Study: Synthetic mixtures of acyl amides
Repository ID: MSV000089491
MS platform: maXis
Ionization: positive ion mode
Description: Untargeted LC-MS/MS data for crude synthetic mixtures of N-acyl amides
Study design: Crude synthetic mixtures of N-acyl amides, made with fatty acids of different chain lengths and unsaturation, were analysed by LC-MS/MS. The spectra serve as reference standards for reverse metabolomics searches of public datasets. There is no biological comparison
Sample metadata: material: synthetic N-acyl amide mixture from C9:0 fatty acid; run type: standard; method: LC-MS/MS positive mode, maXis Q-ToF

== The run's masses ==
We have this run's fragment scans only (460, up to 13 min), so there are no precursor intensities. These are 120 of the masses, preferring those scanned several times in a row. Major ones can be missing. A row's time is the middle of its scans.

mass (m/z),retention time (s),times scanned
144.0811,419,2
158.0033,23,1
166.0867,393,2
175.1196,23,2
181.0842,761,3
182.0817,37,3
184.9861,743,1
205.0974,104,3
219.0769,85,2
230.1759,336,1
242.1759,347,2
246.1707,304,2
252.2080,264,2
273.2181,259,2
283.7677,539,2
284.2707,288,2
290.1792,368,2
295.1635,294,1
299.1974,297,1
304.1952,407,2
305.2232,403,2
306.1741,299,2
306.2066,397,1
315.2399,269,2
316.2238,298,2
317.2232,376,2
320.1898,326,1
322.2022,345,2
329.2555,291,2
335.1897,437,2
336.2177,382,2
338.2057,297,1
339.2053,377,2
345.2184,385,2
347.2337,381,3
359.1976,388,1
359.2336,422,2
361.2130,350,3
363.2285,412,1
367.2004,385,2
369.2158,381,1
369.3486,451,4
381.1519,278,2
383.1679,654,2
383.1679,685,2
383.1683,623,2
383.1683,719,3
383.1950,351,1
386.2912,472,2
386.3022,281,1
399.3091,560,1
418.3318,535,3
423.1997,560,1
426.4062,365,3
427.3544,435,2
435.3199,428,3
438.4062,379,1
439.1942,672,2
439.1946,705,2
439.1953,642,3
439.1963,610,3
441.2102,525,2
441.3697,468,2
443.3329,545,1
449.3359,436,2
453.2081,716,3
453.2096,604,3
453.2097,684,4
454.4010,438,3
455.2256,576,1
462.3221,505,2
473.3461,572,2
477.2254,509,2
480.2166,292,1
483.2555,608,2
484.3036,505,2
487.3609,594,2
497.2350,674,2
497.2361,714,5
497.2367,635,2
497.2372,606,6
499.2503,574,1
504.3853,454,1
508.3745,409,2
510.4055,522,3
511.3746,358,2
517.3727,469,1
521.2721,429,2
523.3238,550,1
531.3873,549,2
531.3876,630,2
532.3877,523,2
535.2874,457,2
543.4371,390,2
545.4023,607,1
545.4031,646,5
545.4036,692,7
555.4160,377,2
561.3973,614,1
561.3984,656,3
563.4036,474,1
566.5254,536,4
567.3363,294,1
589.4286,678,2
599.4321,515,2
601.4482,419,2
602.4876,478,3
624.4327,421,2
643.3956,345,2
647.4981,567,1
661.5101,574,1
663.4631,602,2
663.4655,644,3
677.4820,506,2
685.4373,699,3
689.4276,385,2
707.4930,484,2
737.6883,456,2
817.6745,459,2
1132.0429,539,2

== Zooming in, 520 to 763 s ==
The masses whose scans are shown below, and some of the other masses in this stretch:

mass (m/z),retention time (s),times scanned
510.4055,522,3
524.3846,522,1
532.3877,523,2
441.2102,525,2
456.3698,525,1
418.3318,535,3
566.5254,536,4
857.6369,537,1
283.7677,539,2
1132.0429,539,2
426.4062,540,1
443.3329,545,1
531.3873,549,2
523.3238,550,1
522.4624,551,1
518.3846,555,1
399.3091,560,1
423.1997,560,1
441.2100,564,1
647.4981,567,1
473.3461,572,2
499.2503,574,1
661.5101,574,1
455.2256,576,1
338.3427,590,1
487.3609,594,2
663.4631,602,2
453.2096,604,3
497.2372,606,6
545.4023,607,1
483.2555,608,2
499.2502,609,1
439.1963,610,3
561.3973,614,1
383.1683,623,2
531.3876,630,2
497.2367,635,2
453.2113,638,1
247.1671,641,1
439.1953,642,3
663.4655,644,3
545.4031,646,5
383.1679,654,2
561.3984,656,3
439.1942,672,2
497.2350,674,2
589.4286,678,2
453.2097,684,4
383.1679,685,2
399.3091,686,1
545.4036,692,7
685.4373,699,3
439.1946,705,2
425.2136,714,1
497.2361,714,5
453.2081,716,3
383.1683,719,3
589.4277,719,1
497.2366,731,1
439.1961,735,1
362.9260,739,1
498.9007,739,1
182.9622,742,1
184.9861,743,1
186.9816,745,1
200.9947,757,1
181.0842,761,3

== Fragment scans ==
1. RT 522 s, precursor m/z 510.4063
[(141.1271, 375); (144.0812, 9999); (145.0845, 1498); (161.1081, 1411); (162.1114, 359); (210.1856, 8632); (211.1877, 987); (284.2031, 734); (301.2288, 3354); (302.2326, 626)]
Low-mass fragments fit 161.1081 C10H13N2+, 144.0812 C10H10N+. Formula candidates: C32H52N3O2+ 0.25.

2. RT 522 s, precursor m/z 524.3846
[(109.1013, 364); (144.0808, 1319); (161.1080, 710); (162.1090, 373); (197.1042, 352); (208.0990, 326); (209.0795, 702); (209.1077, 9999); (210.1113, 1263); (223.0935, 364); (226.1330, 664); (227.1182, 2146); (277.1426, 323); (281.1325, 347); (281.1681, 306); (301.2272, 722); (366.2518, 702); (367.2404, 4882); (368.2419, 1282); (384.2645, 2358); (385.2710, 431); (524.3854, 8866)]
Low-mass fragments fit 161.1080 C10H13N2+, 144.0808 C10H10N+.

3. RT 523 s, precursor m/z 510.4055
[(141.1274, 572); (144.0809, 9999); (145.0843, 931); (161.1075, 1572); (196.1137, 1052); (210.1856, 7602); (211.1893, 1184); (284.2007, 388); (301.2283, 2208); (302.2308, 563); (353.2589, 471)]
Low-mass fragments fit 161.1075 C10H13N2+, 144.0809 C10H10N+, 141.1274 C9H17O+.

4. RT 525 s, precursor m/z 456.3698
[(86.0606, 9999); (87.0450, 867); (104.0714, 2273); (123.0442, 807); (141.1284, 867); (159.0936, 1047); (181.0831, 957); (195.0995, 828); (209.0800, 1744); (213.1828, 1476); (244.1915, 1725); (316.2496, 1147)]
Tentative composition C26H50NO5+. Class: Carboxylic acids and derivatives.
Fragment ions: m/z 86.0606 C4H8NO+; m/z 87.0450 C4H7O2+; m/z 104.0714 C4H10NO2+; m/z 123.0442 C7H7O2+; m/z 141.1284 C9H17O+; m/z 244.1915 C13H26NO3+; m/z 316.2496 C17H34NO4+
Structure candidates for C26H49NO5 [M+H]+, most likely first: CC(C)(C)OC(=O)CCCCCCCCCCCCCCCCC(=O)NCCCC(=O)O, p=0.18; none of these, p=0.82

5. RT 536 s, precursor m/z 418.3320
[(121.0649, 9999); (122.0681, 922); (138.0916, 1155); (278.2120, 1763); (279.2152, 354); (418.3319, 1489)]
Likely formula C26H43NO3 ([M+H]+, ion C26H44NO3+). Class: Phenols.
Fragment ions: m/z 121.0649 C8H9O+; m/z 138.0916 C8H12NO+; m/z 278.2120 C17H28NO2+; m/z 418.3319 C26H44NO3+ precursor

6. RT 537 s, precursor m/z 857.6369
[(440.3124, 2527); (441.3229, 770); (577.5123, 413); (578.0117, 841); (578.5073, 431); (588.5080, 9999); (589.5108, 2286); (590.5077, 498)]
Elutes with scan 5, and together they fit one molecule, C26H43NO3, as [M+H]+ there and [2M+Na]+ here. The ion is then C52H86N2NaO6+.
Fragment ions: m/z 441.3229 C25H45O6+; m/z 577.5123 C39H65N2O+

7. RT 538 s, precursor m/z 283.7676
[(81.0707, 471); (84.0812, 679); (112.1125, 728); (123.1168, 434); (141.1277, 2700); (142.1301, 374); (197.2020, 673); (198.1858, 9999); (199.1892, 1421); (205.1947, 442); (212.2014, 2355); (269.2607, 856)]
Unassigned.

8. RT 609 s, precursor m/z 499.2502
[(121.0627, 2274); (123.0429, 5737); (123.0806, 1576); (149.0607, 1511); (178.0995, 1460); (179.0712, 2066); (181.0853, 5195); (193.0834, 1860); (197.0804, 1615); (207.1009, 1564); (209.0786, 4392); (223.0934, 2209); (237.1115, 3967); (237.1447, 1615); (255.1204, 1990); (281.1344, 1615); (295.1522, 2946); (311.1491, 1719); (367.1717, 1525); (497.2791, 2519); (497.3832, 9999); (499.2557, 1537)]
Low-mass fragments fit 123.0806 C8H11O+.

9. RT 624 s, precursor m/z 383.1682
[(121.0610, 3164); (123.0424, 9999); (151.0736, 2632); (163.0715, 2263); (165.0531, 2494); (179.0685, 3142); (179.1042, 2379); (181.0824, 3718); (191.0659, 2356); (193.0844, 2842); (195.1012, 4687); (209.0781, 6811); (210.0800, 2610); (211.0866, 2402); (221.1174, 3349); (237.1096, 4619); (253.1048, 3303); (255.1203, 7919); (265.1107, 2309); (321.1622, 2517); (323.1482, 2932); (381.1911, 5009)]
Likely formula C17H28O8 ([M+Na]+, ion C17H28NaO8+). This scan alone may not settle the call.
Fragment ions: m/z 123.0424 C5H8NaO2+; m/z 151.0736 C7H12NaO2+; m/z 165.0531 C7H10NaO3+; m/z 179.0685 C8H12NaO3+; m/z 179.1042 C9H16NaO2+; m/z 193.0844 C9H14NaO3+; m/z 195.1012 C11H15O3+; m/z 209.0781 C9H14NaO4+; m/z 221.1174 C13H17O3+; m/z 237.1096 C11H18NaO4+; m/z 253.1048 C11H18NaO5+; m/z 255.1203 C11H20NaO5+; m/z 323.1482 C15H24NaO6+ (C2H4O2 lost)

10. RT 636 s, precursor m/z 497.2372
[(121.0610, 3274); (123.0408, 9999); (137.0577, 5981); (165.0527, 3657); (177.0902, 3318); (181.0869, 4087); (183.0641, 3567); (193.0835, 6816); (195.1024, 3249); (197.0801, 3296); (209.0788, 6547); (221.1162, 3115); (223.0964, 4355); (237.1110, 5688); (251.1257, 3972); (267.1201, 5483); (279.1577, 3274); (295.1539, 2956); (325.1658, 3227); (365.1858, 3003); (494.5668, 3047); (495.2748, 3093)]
Likely formula C23H38O10 ([M+Na]+, ion C23H38NaO10+). This scan alone may not settle the call.
Fragment ions: m/z 137.0577 C6H10NaO2+; m/z 165.0527 C7H10NaO3+; m/z 181.0869 C10H13O3+; m/z 183.0641 C7H12NaO4+; m/z 193.0835 C9H14NaO3+; m/z 195.1024 C11H15O3+; m/z 209.0788 C9H14NaO4+; m/z 221.1162 C11H18NaO3+; m/z 223.0964 C12H15O4+; m/z 237.1110 C11H18NaO4+; m/z 251.1257 C12H20NaO4+; m/z 267.1201 C12H20NaO5+; m/z 279.1577 C14H24NaO4+; m/z 295.1539 C16H23O5+; m/z 325.1658 C17H25O6+

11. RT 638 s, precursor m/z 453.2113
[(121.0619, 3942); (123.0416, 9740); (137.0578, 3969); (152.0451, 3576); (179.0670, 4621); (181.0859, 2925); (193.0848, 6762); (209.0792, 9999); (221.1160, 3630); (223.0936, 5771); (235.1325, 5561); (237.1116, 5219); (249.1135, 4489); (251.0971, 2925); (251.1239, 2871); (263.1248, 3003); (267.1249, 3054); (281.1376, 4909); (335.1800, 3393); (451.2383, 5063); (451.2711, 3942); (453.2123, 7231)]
Likely formula C21H34O9 ([M+Na]+, ion C21H34NaO9+).
Fragment ions: m/z 121.0619 C6H10NaO+; m/z 123.0416 C5H8NaO2+; m/z 137.0578 C6H10NaO2+; m/z 181.0859 C10H13O3+; m/z 193.0848 C9H14NaO3+; m/z 209.0792 C9H14NaO4+; m/z 221.1160 C11H18NaO3+; m/z 249.1135 C14H17O4+; m/z 281.1376 C13H22NaO5+; m/z 453.2123 C21H34NaO9+ precursor

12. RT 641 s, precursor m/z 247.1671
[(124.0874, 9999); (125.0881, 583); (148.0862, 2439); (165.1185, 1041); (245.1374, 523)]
Tentative composition C12H19N6+. This spectrum alone may not be enough to confirm it.
Fragment ions: m/z 124.0874 C6H10N3+

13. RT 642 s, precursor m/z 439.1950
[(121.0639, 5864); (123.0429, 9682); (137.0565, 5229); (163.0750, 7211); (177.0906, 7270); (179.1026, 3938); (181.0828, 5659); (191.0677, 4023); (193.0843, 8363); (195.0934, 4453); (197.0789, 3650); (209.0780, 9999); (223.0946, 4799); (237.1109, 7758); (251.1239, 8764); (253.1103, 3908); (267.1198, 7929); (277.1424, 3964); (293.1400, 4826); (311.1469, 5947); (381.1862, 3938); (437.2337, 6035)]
Losses from the precursor: C6H10O5 to 277.1424.

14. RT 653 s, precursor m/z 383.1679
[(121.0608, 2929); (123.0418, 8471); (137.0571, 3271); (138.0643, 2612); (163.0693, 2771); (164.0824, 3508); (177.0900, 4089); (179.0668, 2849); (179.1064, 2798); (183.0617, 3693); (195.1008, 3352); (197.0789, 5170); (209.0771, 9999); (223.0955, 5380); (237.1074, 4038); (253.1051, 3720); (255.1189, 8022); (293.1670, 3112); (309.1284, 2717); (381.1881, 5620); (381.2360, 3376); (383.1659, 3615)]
Tentative composition C17H28NaO8+. This scan alone may not settle the call.

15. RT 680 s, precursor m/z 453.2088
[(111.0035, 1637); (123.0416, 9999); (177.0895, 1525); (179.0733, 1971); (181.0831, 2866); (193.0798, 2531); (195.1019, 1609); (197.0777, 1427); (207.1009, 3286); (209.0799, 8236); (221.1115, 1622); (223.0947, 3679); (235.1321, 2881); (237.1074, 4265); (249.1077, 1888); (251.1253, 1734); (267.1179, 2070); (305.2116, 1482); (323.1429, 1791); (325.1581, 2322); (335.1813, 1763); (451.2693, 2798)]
Tentative composition C21H34NaO9+. This scan alone may not settle the call.

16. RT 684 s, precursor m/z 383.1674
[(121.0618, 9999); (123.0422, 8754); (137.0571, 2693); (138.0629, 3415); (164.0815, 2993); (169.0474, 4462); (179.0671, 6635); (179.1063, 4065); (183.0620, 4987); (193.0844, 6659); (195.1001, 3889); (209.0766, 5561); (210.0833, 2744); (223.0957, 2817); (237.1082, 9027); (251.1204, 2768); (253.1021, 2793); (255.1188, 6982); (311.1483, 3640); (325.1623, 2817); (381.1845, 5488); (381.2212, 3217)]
Losses from the precursor: C6H10O4 to 237.1082.

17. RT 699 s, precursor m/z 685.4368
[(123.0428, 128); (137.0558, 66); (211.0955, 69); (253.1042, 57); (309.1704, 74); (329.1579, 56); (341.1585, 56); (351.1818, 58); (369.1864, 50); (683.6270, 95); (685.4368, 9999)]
The ion is C42H63NaO4P+. This ion alone may not settle the call.

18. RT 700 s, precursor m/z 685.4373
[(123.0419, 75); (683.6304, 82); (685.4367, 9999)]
The ion is C42H63NaO4P+. This ion alone may not settle the call.

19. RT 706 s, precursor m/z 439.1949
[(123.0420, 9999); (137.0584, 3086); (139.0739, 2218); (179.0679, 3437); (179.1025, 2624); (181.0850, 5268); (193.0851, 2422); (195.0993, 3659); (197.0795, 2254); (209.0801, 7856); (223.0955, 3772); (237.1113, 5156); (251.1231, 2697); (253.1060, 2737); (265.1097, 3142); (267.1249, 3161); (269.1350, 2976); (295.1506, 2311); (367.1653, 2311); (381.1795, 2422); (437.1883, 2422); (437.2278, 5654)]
Unassigned.

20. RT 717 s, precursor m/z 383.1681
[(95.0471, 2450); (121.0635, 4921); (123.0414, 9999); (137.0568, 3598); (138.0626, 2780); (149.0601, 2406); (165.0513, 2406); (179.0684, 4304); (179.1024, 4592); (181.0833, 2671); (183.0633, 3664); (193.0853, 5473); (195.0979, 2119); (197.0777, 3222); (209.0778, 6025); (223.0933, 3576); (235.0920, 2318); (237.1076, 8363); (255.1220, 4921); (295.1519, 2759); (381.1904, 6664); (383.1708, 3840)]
Tentative composition C17H28NaO8+. This scan alone may not settle the call.

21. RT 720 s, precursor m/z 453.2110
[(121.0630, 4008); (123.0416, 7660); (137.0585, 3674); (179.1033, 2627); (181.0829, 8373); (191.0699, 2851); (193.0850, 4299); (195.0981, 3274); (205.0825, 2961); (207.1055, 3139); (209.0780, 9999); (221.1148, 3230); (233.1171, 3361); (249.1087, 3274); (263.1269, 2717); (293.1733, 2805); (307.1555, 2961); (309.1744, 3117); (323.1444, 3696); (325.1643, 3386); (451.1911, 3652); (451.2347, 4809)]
Tentative composition C21H34NaO9+. This scan alone may not settle the call.

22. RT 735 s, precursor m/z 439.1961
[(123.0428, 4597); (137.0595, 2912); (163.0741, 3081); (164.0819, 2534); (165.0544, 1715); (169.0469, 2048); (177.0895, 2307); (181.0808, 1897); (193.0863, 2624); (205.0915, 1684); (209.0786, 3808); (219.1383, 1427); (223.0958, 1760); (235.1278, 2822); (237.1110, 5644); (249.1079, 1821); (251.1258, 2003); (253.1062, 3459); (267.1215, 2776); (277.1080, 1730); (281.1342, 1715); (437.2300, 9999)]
Low-mass fragments fit 164.0819 C8H10N3O+.

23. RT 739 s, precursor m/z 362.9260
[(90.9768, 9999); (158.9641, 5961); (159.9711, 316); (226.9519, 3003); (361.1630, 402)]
Reads as salt cluster ion.

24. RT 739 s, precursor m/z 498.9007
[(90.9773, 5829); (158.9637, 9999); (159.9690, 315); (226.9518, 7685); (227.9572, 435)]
Reads as salt cluster ion.

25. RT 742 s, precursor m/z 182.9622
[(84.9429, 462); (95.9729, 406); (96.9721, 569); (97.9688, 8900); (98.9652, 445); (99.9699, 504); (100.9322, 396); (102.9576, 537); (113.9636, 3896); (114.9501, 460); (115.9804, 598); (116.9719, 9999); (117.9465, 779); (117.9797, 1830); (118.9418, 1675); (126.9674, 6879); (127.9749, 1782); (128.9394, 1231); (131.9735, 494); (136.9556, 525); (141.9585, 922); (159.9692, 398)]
Reads as inorganic or metal-containing ion.

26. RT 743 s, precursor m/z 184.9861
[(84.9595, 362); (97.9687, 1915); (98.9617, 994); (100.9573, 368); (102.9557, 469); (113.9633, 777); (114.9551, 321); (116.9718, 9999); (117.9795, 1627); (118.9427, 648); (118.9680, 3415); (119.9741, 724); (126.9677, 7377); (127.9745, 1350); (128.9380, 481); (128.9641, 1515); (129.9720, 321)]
Reads as inorganic or metal-containing ion.

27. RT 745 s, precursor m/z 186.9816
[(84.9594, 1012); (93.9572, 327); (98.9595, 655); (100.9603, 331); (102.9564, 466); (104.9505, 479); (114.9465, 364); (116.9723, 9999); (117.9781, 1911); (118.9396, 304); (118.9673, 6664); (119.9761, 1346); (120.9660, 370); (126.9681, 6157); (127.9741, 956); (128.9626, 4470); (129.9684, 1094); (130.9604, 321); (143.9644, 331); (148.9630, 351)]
Reads as inorganic or metal-containing ion.

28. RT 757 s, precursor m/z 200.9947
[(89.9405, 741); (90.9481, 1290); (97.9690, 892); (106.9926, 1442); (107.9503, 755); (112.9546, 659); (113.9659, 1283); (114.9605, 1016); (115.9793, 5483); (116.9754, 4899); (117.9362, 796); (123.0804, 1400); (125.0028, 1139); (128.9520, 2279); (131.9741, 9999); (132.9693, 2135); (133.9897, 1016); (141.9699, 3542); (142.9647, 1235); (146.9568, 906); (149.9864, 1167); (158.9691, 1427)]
Reads as inorganic or metal-containing ion.

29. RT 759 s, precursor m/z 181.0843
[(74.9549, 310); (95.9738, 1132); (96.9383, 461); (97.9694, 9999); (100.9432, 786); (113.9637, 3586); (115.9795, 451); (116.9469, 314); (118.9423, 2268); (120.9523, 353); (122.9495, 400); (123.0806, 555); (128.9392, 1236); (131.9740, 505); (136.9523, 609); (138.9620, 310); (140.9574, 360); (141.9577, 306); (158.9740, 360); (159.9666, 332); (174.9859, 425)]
Reads as inorganic or metal-containing ion.

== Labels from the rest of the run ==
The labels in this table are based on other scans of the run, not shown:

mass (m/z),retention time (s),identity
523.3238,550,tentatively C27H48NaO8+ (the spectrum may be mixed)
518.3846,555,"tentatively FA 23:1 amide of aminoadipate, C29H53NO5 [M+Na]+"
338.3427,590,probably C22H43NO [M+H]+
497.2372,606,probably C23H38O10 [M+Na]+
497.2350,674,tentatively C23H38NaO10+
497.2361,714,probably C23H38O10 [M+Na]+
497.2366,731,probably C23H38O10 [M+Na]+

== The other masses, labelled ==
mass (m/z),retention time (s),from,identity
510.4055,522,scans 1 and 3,unassigned
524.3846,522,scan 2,unassigned
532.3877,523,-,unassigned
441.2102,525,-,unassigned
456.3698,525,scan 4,tentatively C26H50NO5+
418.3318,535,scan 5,probably C26H43NO3 [M+H]+
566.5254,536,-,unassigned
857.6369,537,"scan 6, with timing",probably [2M+Na]+ of the molecule that gives 418.3318 (C26H43NO3)
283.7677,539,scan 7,unassigned
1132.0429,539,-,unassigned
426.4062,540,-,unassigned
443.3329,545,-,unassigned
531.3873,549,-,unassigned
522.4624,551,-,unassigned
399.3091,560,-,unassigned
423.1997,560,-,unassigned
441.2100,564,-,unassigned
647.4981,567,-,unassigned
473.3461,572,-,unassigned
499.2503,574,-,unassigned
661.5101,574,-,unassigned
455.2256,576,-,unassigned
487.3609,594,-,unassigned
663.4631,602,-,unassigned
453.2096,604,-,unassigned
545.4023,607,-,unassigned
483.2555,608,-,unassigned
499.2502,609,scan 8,unassigned
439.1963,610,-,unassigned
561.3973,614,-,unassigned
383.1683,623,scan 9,probably C17H28O8 [M+Na]+
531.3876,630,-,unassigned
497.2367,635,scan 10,probably C23H38O10 [M+Na]+
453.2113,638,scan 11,probably C21H34O9 [M+Na]+
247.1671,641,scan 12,tentatively C12H19N6+
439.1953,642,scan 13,unassigned
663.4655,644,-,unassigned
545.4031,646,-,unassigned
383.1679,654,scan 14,tentatively C17H28NaO8+
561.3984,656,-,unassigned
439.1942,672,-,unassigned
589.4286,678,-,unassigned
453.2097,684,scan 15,tentatively C21H34NaO9+
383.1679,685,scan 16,unassigned
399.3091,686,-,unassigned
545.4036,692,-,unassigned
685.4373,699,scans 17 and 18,probably C42H63NaO4P+
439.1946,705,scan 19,unassigned
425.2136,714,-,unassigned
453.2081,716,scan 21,tentatively C21H34NaO9+
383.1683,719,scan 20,tentatively C17H28NaO8+
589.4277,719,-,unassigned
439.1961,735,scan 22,unassigned
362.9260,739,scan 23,probably a salt cluster ion
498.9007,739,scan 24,probably a salt cluster ion
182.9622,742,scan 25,probably an inorganic or metal-containing ion
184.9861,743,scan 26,probably an inorganic or metal-containing ion
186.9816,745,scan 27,probably an inorganic or metal-containing ion
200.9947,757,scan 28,probably an inorganic or metal-containing ion
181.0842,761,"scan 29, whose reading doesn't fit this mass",unassigned

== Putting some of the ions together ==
- At 535 s, 2 masses probably come from one molecule, C26H43NO3: 418.3318 [M+H]+ and 857.6369 [2M+Na]+.